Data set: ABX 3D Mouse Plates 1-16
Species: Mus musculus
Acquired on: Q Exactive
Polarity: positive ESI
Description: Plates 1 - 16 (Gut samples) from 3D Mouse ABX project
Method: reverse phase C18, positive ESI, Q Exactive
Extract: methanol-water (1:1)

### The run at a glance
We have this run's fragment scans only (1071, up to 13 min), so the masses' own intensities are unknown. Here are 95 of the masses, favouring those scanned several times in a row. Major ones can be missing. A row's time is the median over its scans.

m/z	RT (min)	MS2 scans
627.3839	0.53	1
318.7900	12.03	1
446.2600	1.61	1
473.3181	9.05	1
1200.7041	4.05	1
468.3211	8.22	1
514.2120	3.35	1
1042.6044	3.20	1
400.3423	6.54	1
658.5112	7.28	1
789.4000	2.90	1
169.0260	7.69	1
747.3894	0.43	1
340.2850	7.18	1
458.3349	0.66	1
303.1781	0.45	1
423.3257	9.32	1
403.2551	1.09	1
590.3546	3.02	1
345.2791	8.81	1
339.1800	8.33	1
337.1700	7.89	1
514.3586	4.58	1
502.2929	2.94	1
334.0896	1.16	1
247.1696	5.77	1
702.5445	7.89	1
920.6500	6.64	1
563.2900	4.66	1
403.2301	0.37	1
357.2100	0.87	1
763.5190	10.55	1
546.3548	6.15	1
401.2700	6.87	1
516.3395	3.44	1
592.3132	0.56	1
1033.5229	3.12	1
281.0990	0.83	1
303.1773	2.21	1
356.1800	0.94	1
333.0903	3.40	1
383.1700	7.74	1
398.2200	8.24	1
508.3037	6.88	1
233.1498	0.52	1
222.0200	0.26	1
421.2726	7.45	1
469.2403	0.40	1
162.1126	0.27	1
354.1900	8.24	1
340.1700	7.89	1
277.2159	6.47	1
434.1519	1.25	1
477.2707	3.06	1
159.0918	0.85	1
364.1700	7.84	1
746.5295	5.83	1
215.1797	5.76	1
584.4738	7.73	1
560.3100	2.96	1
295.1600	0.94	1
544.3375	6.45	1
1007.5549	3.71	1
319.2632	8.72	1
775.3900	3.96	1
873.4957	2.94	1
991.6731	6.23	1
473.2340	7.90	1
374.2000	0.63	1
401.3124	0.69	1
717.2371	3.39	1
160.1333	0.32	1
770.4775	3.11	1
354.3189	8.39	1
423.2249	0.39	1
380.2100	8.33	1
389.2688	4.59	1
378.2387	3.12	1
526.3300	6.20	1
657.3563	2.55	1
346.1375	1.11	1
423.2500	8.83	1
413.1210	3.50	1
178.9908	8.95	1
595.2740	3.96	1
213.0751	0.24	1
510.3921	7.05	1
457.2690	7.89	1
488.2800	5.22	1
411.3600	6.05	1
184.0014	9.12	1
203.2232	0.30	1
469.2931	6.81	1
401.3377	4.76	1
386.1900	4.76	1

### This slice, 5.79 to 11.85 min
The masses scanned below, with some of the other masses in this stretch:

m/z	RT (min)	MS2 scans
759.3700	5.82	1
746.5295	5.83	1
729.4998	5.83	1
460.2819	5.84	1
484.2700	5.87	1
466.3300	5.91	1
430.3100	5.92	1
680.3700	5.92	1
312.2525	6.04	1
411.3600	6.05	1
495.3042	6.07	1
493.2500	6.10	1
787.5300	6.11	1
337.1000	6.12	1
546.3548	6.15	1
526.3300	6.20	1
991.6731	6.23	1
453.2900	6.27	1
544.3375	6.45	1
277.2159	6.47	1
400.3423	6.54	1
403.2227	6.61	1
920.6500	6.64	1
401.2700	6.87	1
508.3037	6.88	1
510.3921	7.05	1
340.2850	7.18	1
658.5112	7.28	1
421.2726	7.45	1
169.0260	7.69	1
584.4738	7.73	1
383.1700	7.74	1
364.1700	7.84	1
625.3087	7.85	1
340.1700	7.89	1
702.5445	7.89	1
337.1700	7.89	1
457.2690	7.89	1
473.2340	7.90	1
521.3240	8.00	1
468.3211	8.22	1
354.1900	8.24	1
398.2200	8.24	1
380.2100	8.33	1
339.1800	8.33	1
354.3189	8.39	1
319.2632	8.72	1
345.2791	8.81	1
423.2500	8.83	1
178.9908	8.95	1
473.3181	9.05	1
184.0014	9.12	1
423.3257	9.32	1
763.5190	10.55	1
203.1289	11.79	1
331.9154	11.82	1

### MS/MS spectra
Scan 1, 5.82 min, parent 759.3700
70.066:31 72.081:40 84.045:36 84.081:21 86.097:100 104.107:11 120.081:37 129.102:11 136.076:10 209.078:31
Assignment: Low-mass fragments fit 136.076 C8H10NO+, 129.102 C6H13N2O+, 120.081 C8H10N+, 104.107 C5H14NO+, 86.097 C5H12N+, 84.081 C5H10N+, 84.045 C4H6NO+, 72.081 C4H10N+, 70.066 C4H8N+. Commonly read as 120.081 (phenylalanine immonium), 86.097 (leucine or isoleucine immonium), 84.081 (lysine or pipecolate immonium), though other structures fit. Ranked ion formulas (unconfirmed): C39H55N2O13+ 0.17. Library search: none.

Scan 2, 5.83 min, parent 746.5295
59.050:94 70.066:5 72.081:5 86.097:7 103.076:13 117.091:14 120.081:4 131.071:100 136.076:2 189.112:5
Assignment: Best ion formula, uncertain: C36H76NO14+. Estimated probability 0.78.
Peaks:
- m/z 59.050 C3H7O+
- m/z 103.076 C5H11O2+
- m/z 117.091 C6H13O2+
- m/z 131.071 C6H11O3+
- m/z 189.112 C9H17O4+

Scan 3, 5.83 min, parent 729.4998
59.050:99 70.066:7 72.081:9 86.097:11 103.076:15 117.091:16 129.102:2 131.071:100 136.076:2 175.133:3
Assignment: Low-mass fragments fit 131.071 C6H11O3+, 117.091 C6H13O2+, 103.076 C5H11O2+, 86.097 C5H12N+, 72.081 C4H10N+, 70.066 C4H8N+, 59.050 C3H7O+. No formula scored well. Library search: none.

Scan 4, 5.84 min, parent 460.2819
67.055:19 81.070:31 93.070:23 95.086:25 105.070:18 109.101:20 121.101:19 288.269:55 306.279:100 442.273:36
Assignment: Probably LPE O-18:4, C23H42NO6P, as [M+H]+. Estimated probability 0.82.
Peaks:
- m/z 67.055 C5H7+
- m/z 81.070 C6H9+
- m/z 93.070 C7H9+
- m/z 95.086 C7H11+
- m/z 105.070 C8H9+
- m/z 109.101 C8H13+
- m/z 121.101 C9H13+
- m/z 288.269 C20H34N+ (loss of C3H9O6P)
- m/z 306.279 C20H36NO+ (loss of C3H7O5P)
- m/z 442.273 C23H41NO5P+ (loss of H2O)

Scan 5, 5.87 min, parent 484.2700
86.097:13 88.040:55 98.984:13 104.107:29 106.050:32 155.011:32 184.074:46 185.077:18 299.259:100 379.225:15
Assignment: Tentatively the lipid LPS 15:0 (C21H42NO9P, [M+H]+). Estimated probability 0.58.
Peaks:
- m/z 86.097 C5H12N+
- m/z 88.040 C3H6NO2+
- m/z 98.984 H4O4P+
- m/z 104.107 C5H14NO+
- m/z 106.050 C3H8NO3+
- m/z 155.011 C3H8O5P+
- m/z 184.074 C5H15NO4P+
- m/z 299.259 C18H35O3+ (loss of C3H8NO6P)
- m/z 379.225 C18H36O6P+ (loss of C3H7NO3)

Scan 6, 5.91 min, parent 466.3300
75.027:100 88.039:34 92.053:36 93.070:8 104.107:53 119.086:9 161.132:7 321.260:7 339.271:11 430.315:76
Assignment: The ion is C23H49NO6P+. A better scan would help confirm this.

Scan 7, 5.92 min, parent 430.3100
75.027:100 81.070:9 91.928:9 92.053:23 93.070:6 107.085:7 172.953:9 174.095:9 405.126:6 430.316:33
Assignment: Low-mass fragments fit 107.085 C8H11+, 93.070 C7H9+, 81.070 C6H9+. Ranked ion formulas (unconfirmed): C22H44N3O3S+ 0.13. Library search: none.

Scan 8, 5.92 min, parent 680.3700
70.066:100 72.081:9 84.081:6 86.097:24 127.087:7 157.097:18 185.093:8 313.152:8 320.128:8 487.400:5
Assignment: C33H54N5O8S+; most likely C33H53N5O8S as [M+H]+. No structure assigned. This ion alone may not settle the call. Estimated probability 0.71.
Peaks:
- m/z 70.066 C4H8N+
- m/z 72.081 C4H10N+
- m/z 84.081 C5H10N+
- m/z 86.097 C5H12N+
- m/z 127.087 C6H11N2O+
- m/z 157.097 C7H13N2O2+
- m/z 185.093 C8H13N2O3+
- m/z 313.152 C13H21N4O5+
- m/z 487.400 C29H51N4O2+ (loss of C4H3NO6S)

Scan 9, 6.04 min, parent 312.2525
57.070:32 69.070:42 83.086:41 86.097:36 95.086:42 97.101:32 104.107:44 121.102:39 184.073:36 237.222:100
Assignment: Mass differences fit C2H5NO2 to 237.222. Ranked ion formulas (unconfirmed): C18H34NO3+ 0.78. Assuming C18H34NO3+: fragments: 237.222 C16H29O+, 121.102 C9H13+, 104.107 C5H14NO+, 97.101 C7H13+, 95.086 C7H11+, 86.097 C5H12N+, 83.086 C6H11+, 69.070 C5H9+, 57.070 C4H9+. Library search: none.

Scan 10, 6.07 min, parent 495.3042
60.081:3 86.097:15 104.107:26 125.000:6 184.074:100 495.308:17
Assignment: Low-mass fragments fit 104.107 C5H14NO+, 86.097 C5H12N+. Commonly read as 104.107 (choline), though other structures fit. No formula scored well. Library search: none.

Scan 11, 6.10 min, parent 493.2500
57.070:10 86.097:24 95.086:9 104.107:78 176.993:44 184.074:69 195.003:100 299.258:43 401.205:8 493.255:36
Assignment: Low-mass fragments fit 104.107 C5H14NO+, 95.086 C7H11+, 86.097 C5H12N+, 57.070 C4H9+. Commonly read as 104.107 (choline), though other structures fit. No formula scored well. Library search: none.

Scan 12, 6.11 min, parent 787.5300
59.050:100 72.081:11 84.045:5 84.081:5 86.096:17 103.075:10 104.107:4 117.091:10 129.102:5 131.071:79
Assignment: Low-mass fragments fit 131.071 C6H11O3+, 117.091 C6H13O2+, 103.075 C5H11O2+, 86.096 C5H12N+, 72.081 C4H10N+, 59.050 C3H7O+. Commonly read as 86.096 (leucine or isoleucine immonium), though other structures fit. No formula scored well. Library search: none.

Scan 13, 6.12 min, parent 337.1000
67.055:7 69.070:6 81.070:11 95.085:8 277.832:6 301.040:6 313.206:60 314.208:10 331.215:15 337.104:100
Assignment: Low-mass fragments fit 95.085 C7H11+, 81.070 C6H9+, 69.070 C5H9+, 67.055 C5H7+. No formula scored well. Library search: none.

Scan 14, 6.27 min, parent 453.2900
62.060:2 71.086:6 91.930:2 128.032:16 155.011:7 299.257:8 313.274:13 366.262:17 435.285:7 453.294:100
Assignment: Low-mass fragments fit 71.086 C5H11+, 62.060 C2H8NO+. No formula scored well. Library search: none.

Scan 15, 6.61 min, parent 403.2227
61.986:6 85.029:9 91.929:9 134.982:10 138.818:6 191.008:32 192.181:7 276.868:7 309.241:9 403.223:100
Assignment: Best ion formula, uncertain: C18H37NaO6P+. Estimated probability 0.51.
Peaks:
- m/z 85.029 C4H5O2+
- m/z 134.982 CH5NaO4P+
- m/z 191.008 C4H9NaO5P+
- m/z 309.241 C17H34NaO3+ (loss of CH3O3P)
- m/z 403.223 precursor

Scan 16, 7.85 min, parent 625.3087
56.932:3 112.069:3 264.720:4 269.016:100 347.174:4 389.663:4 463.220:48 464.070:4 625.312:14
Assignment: Ranked ion formulas (unconfirmed): C32H46N2NaO9+ 0.08. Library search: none.

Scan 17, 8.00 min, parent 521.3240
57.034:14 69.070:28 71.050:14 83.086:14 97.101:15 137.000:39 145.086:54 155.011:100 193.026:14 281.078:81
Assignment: Best ion formula, uncertain: C26H50O8P+. This ion alone may not settle the call. Estimated probability 0.84.
Peaks:
- m/z 57.034 C3H5O+
- m/z 69.070 C5H9+
- m/z 71.050 C4H7O+
- m/z 83.086 C6H11+
- m/z 97.101 C7H13+
- m/z 137.000 C3H6O4P+
- m/z 145.086 C7H13O3+
- m/z 155.011 C3H8O5P+
- m/z 193.026 C6H10O5P+
- m/z 281.078 C10H18O7P+

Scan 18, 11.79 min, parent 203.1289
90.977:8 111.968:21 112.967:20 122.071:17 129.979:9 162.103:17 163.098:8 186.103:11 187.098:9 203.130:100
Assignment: Best ion formula, uncertain: C11H15N4+. Estimated probability 0.56.
Peaks:
- m/z 122.071 C6H8N3+ (loss of C5H7N)
- m/z 162.103 C9H12N3+ (loss of C2H3N)
- m/z 163.098 C8H11N4+ (loss of C3H4)
- m/z 186.103 C11H12N3+ (loss of NH3)
- m/z 187.098 C10H11N4+ (loss of CH4)
- m/z 203.130 precursor

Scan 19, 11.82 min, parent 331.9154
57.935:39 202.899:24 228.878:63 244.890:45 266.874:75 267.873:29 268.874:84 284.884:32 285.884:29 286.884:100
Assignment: Reads as inorganic or metal-containing ion. Estimated probability 0.80.

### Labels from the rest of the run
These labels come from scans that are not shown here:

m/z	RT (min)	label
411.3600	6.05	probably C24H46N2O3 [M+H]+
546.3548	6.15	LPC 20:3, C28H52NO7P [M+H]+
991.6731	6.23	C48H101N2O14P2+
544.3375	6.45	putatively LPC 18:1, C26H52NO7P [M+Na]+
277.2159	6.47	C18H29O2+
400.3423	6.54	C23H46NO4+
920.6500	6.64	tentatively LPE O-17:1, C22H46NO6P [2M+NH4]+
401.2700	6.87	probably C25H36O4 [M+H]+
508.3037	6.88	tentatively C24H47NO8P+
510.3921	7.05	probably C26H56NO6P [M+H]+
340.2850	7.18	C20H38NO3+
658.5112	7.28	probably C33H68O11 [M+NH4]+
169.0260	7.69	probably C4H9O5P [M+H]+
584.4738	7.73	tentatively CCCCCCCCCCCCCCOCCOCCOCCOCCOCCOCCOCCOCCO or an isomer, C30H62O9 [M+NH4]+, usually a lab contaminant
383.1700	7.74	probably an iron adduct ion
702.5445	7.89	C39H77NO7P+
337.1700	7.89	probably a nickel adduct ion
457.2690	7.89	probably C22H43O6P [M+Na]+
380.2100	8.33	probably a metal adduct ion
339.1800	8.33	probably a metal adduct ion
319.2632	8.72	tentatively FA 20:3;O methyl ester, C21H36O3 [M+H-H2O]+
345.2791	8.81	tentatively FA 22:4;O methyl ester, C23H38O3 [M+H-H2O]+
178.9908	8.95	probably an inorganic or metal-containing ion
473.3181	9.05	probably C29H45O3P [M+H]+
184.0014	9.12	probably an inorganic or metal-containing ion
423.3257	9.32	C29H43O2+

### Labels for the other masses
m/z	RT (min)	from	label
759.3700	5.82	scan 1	no label
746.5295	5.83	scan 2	tentatively C36H76NO14+
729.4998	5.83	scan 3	no label
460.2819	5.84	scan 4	likely LPE O-18:4, C23H42NO6P [M+H]+
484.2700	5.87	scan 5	tentatively LPS 15:0, C21H42NO9P [M+H]+
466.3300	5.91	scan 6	probably C23H49NO6P+
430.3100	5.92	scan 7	no label
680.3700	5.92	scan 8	probably C33H53N5O8S [M+H]+
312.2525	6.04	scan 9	no label
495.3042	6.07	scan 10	no label
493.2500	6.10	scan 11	no label
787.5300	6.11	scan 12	no label
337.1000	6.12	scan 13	no label
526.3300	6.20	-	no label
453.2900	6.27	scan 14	no label
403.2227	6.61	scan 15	tentatively C18H37NaO6P+
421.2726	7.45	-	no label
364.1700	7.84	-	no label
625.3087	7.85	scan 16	no label
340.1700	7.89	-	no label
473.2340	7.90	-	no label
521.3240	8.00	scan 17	tentatively C26H50O8P+
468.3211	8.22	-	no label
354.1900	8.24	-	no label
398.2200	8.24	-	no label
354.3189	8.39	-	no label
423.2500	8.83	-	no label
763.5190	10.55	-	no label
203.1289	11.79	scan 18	tentatively C11H15N4+
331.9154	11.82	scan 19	probably an inorganic or metal-containing ion